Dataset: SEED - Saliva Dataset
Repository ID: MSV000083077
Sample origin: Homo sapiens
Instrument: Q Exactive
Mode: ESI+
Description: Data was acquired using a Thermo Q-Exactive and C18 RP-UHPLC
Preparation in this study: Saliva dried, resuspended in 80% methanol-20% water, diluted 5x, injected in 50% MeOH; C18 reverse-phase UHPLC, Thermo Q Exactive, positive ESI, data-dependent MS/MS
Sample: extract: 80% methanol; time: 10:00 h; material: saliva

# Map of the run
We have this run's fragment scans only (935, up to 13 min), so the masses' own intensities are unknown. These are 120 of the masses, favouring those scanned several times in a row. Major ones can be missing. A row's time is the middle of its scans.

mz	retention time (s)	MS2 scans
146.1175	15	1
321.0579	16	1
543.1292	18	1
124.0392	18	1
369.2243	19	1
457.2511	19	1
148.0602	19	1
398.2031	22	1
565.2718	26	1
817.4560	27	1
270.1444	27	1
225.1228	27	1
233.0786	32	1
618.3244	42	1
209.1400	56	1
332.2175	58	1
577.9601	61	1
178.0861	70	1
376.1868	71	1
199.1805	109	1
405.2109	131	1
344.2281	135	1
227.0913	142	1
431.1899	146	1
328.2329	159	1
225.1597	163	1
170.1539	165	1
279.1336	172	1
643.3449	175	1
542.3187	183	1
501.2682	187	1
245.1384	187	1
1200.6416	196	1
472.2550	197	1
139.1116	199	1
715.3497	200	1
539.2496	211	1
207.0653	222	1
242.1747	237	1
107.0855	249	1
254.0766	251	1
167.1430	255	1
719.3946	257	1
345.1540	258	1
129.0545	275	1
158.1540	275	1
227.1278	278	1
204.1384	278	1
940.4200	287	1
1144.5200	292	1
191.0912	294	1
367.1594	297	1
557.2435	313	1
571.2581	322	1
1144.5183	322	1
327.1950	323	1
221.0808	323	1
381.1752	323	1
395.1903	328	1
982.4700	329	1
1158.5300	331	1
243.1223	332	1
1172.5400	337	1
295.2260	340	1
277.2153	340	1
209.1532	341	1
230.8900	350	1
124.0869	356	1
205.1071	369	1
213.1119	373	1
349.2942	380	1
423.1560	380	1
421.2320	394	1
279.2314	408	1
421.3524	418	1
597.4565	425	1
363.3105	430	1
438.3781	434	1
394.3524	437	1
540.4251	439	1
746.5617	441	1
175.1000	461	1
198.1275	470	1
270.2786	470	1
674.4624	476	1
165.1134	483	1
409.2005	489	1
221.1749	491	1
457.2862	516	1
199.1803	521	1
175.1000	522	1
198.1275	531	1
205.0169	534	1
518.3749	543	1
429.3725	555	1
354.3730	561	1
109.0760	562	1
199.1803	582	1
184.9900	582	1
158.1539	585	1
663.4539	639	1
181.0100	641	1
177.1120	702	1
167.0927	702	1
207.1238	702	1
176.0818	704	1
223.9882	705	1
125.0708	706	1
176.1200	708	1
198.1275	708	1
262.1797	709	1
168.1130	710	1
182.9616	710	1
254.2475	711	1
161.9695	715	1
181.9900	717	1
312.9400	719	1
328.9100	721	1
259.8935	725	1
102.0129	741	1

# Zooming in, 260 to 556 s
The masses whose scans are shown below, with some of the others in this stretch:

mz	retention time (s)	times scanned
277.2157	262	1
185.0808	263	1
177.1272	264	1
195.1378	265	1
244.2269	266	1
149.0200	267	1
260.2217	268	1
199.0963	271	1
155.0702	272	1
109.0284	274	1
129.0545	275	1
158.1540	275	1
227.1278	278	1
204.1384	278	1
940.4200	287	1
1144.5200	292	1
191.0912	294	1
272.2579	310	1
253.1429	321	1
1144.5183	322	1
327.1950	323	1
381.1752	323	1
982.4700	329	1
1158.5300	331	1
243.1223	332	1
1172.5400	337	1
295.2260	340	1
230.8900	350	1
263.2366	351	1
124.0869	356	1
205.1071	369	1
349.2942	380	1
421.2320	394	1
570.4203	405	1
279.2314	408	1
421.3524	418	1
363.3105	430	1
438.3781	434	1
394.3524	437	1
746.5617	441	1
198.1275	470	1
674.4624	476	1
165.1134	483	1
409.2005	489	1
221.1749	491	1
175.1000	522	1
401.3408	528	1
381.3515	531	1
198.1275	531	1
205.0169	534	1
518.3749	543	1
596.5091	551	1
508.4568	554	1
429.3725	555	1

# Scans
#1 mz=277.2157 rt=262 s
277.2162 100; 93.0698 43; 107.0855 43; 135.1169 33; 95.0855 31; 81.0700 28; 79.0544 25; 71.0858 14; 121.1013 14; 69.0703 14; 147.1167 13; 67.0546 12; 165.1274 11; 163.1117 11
Ion formula C18H29O2+; adduct and structure open.
Fragment ions: 277.2162 precursor; 165.1274 C11H17O+; 163.1117 C11H15O+; 147.1167 C11H15+; 135.1169 C10H15+; 121.1013 C9H13+; 107.0855 C8H11+; 95.0855 C7H11+; 93.0698 C7H9+; 81.0700 C6H9+; 79.0544 C6H7+; 71.0858 C5H11+; 69.0703 C5H9+; 67.0546 C5H7+

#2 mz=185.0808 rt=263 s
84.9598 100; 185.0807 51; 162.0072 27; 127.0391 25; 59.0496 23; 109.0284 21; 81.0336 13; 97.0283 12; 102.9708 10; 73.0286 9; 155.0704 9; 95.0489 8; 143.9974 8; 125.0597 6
Ion formula C9H13O4+; adduct and structure open.

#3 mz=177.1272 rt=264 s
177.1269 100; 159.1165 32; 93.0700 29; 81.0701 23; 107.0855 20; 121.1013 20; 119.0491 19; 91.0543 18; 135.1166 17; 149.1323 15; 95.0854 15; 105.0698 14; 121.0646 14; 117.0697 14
Ion formula C12H17O+; adduct and structure open.
Fragment ions: 177.1269 precursor; 159.1165 C12H15+; 149.1323 C11H17+; 135.1166 C10H15+; 121.1013 C9H13+; 121.0646 C8H9O+; 119.0491 C8H7O+; 117.0697 C9H9+; 107.0855 C8H11+; 105.0698 C8H9+; 95.0854 C7H11+; 93.0700 C7H9+; 91.0543 C7H7+; 81.0701 C6H9+

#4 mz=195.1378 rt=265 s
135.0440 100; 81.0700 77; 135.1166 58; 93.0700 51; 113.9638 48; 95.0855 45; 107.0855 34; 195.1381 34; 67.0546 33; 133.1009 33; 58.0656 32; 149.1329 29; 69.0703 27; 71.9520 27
Ion formula C12H19O2+; adduct and structure open.
Fragment ions: 195.1381 precursor; 149.1329 C11H17+; 135.1166 C10H15+; 133.1009 C10H13+; 107.0855 C8H11+; 95.0855 C7H11+; 93.0700 C7H9+; 81.0700 C6H9+; 69.0703 C5H9+; 67.0546 C5H7+

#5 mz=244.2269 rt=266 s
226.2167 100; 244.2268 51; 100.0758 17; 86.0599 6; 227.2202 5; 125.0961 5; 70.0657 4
C14H30NO2+; most likely C14H29NO2 as [M+H]+. No structure assigned.
Fragment ions: 244.2268 precursor; 226.2167 C14H28NO+; 125.0961 C8H13O+; 100.0758 C5H10NO+; 86.0599 C4H8NO+; 70.0657 C4H8N+

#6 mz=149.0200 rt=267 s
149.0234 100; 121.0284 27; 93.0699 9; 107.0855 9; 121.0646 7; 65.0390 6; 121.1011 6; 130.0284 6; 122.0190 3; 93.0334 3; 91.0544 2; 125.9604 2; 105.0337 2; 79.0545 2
Low-mass fragments fit 93.0334 C6H5O+, 65.0390 C5H5+.

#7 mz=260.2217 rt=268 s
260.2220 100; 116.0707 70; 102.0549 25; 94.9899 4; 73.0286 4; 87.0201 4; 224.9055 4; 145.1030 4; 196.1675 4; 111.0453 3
C14H30NO3+; most likely C14H29NO3 as [M+H]+. No structure assigned.
Fragment ions: 260.2220 precursor; 116.0707 C5H10NO2+; 102.0549 C4H8NO2+; 73.0286 C3H5O2+

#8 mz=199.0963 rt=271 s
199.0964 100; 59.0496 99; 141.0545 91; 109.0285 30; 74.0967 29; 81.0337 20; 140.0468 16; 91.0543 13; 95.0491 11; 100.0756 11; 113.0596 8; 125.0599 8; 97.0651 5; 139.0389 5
Ion formula C10H15O4+; adduct and structure open.
Fragment ions: 199.0964 precursor; 141.0545 C7H9O3+; 140.0468 C7H8O3+•; 139.0389 C7H7O3+; 125.0599 C7H9O2+; 113.0596 C6H9O2+; 109.0285 C6H5O2+; 97.0651 C6H9O+; 95.0491 C6H7O+; 91.0543 C7H7+; 81.0337 C5H5O+; 59.0496 C3H7O+

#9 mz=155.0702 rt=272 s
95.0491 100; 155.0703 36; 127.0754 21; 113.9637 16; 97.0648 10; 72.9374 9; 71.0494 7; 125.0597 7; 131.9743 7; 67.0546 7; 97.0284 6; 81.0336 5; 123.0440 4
Ion formula C8H11O3+; adduct and structure open.
Fragment ions: 155.0703 precursor; 127.0754 C7H11O2+; 125.0597 C7H9O2+; 123.0440 C7H7O2+; 97.0648 C6H9O+; 97.0284 C5H5O2+; 95.0491 C6H7O+; 81.0336 C5H5O+; 71.0494 C4H7O+; 67.0546 C5H7+

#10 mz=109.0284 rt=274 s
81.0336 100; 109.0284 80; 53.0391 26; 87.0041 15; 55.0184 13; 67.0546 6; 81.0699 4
Ion formula C6H5O2+; adduct and structure open.
Chance of each structure: 1,4-benzoquinone, O=C1C=CC(=O)C=C1 as [M+H]+ (0.27); 5-Hydroxymethyl-2-furancarboxaldehyde, O=Cc1ccc(CO)o1 as [M+H-H2O]+ (0.10); 1,2-Benzoquinone, O=C1C=CC=CC1=O as [M+H]+ (0.06); not listed (0.57)
Fragment ions: 109.0284 precursor; 81.0336 C5H5O+; 55.0184 C3H3O+; 53.0391 C4H5+

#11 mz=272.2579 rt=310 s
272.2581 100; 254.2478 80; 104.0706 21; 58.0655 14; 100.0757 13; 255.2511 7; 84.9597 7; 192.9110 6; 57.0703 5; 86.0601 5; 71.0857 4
C16H34NO2+; most likely C16H33NO2 as [M+H]+. No structure assigned.
Chance of each structure for C16H33NO2 [M+H]+: CCCCCCCCCCCCN1CCOC(O)C1 (in silico) (0.11); not listed (0.89)
Fragment ions: 272.2581 precursor; 254.2478 C16H32NO+; 104.0706 C4H10NO2+; 100.0757 C5H10NO+; 86.0601 C4H8NO+; 71.0857 C5H11+; 58.0655 C3H8N+; 57.0703 C4H9+

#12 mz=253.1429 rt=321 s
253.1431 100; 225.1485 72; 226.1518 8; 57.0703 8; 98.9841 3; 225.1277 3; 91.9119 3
C14H21O4+; most likely C14H20O4 as [M+H]+. No structure assigned.
Chance of each structure for C14H20O4 [M+H]+: CCCCCCCc1cc(OC)c(C=O)c(=O)o1 (in silico) (0.08); 3,5-ditert-butyl-4-hydroxy-6-oxopyran-2-carbaldehyde, CC(C)(C)c1c(C=O)oc(=O)c(C(C)(C)C)c1O (0.04); not listed (0.88)
Fragment ions: 253.1431 precursor; 225.1485 C13H21O3+; 57.0703 C4H9+

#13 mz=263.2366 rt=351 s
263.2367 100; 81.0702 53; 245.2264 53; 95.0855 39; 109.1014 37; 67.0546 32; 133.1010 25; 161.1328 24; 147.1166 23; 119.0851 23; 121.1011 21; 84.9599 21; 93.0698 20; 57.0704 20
Ion formula C18H31O+; adduct and structure open.
Fragment ions: 263.2367 precursor; 245.2264 C18H29+; 161.1328 C12H17+; 147.1166 C11H15+; 133.1010 C10H13+; 121.1011 C9H13+; 119.0851 C9H11+; 109.1014 C8H13+; 95.0855 C7H11+; 93.0698 C7H9+; 81.0702 C6H9+; 67.0546 C5H7+; 57.0704 C4H9+

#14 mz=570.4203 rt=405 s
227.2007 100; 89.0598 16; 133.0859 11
Likely CCCCCCCCCCCC(=O)OCCOCCOCCOCCOCCOCCOCCOCCO or a close isomer (C28H56O10, [M+NH4]+). Class: Fatty Acyls.
Fragment ions: 227.2007 C14H27O2+; 133.0859 C6H13O3+; 89.0598 C4H9O2+

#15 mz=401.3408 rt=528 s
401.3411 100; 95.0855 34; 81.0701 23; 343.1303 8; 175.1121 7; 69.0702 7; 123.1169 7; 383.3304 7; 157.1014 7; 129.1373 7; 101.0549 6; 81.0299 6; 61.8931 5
Ion formula C27H45O2+; adduct and structure open. Class: Steroids and steroid derivatives.
Fragment ions: 401.3411 precursor; 383.3304 C27H43O+; 175.1121 C12H15O+; 157.1014 C12H13+; 123.1169 C9H15+; 95.0855 C7H11+; 81.0701 C6H9+; 69.0702 C5H9+

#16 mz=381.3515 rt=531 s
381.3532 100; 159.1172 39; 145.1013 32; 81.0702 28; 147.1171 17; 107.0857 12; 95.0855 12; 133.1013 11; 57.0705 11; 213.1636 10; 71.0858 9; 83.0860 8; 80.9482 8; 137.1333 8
Ion formula C28H45+; adduct and structure open. Class: Steroids and steroid derivatives.
Fragment ions: 381.3532 precursor; 213.1636 C16H21+; 159.1172 C12H15+; 147.1171 C11H15+; 145.1013 C11H13+; 137.1333 C10H17+; 133.1013 C10H13+; 107.0857 C8H11+; 95.0855 C7H11+; 83.0860 C6H11+; 81.0702 C6H9+; 71.0858 C5H11+; 57.0705 C4H9+

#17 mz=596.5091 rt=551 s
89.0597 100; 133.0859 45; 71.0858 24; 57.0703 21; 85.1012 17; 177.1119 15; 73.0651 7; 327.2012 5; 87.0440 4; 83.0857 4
C32H70NO8+; most likely C32H66O8 as [M+NH4]+. No structure assigned. Class: Organooxygen compounds.
Chance of each structure for C32H66O8 [M+NH4]+: CCCCCCCCCCCCCCCCCCOCCOCCOCCOCCOCCOCCOCCO (0.51); not listed (0.49)
Fragment ions: 327.2012 C14H31O8+; 87.0440 C4H7O2+; 85.1012 C6H13+; 83.0857 C6H11+; 73.0651 C4H9O+; 71.0858 C5H11+; 57.0703 C4H9+

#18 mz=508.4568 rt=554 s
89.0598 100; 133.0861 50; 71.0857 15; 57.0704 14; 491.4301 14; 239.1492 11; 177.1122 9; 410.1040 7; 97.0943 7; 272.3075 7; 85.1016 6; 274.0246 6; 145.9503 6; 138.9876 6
C28H62NO6+; most likely C28H58O6 as [M+NH4]+. No structure assigned.
Chance of each structure for C28H58O6 [M+NH4]+: 2-[2-[2-[2-(2-octadecoxyethoxy)ethoxy]ethoxy]ethoxy]ethanol, CCCCCCCCCCCCCCCCCCOCCOCCOCCOCCOCCO (0.49); not listed (0.51)
Fragment ions: 491.4301 C28H59O6+; 239.1492 C10H23O6+; 85.1016 C6H13+; 71.0857 C5H11+; 57.0704 C4H9+

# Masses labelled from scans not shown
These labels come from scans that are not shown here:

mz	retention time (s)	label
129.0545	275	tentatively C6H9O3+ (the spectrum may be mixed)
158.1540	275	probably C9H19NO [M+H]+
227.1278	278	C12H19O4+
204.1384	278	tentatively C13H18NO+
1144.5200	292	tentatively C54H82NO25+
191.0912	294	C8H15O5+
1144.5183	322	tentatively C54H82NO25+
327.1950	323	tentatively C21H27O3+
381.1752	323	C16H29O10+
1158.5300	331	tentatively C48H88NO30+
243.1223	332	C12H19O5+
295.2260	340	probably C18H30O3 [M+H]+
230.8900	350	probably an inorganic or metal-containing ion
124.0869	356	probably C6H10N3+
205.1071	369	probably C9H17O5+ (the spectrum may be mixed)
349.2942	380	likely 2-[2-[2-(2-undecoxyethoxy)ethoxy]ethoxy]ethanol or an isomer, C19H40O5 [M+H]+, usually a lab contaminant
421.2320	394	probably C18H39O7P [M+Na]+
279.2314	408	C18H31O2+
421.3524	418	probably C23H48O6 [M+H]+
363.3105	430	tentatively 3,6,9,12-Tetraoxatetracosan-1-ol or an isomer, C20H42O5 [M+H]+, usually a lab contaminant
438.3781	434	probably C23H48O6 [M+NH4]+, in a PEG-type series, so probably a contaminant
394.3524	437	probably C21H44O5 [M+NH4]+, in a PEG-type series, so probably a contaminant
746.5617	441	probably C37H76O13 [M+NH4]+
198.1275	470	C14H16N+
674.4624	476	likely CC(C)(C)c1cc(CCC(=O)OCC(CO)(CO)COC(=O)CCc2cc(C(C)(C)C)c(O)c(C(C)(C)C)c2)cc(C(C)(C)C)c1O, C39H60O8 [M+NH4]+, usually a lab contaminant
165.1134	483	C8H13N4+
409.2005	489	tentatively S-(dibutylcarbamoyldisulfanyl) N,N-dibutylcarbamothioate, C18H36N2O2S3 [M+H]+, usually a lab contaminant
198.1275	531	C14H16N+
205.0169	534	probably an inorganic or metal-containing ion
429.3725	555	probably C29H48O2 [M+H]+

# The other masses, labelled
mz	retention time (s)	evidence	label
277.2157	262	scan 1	C18H29O2+
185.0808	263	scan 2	probably C9H13O4+
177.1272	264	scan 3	C12H17O+
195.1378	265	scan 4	C12H19O2+
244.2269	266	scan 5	probably C14H29NO2 [M+H]+
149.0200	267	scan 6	unknown
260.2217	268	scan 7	probably C14H29NO3 [M+H]+
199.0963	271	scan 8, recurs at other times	C10H15O4+ (perhaps background, or a peak's tail)
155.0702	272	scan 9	C8H11O3+
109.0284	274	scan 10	C6H5O2+
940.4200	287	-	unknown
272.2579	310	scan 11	probably C16H33NO2 [M+H]+
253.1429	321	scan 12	probably C14H20O4 [M+H]+
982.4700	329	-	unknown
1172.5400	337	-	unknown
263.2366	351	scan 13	C18H31O+
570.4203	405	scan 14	likely CCCCCCCCCCCC(=O)OCCOCCOCCOCCOCCOCCOCCOCCO or an isomer, C28H56O10 [M+NH4]+, usually a lab contaminant
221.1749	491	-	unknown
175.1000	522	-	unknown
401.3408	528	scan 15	C27H45O2+
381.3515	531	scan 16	C28H45+
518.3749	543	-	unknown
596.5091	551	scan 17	probably C32H66O8 [M+NH4]+, in a PEG-type series, so probably a contaminant
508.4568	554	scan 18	probably C28H58O6 [M+NH4]+, in a PEG-type series, so probably a contaminant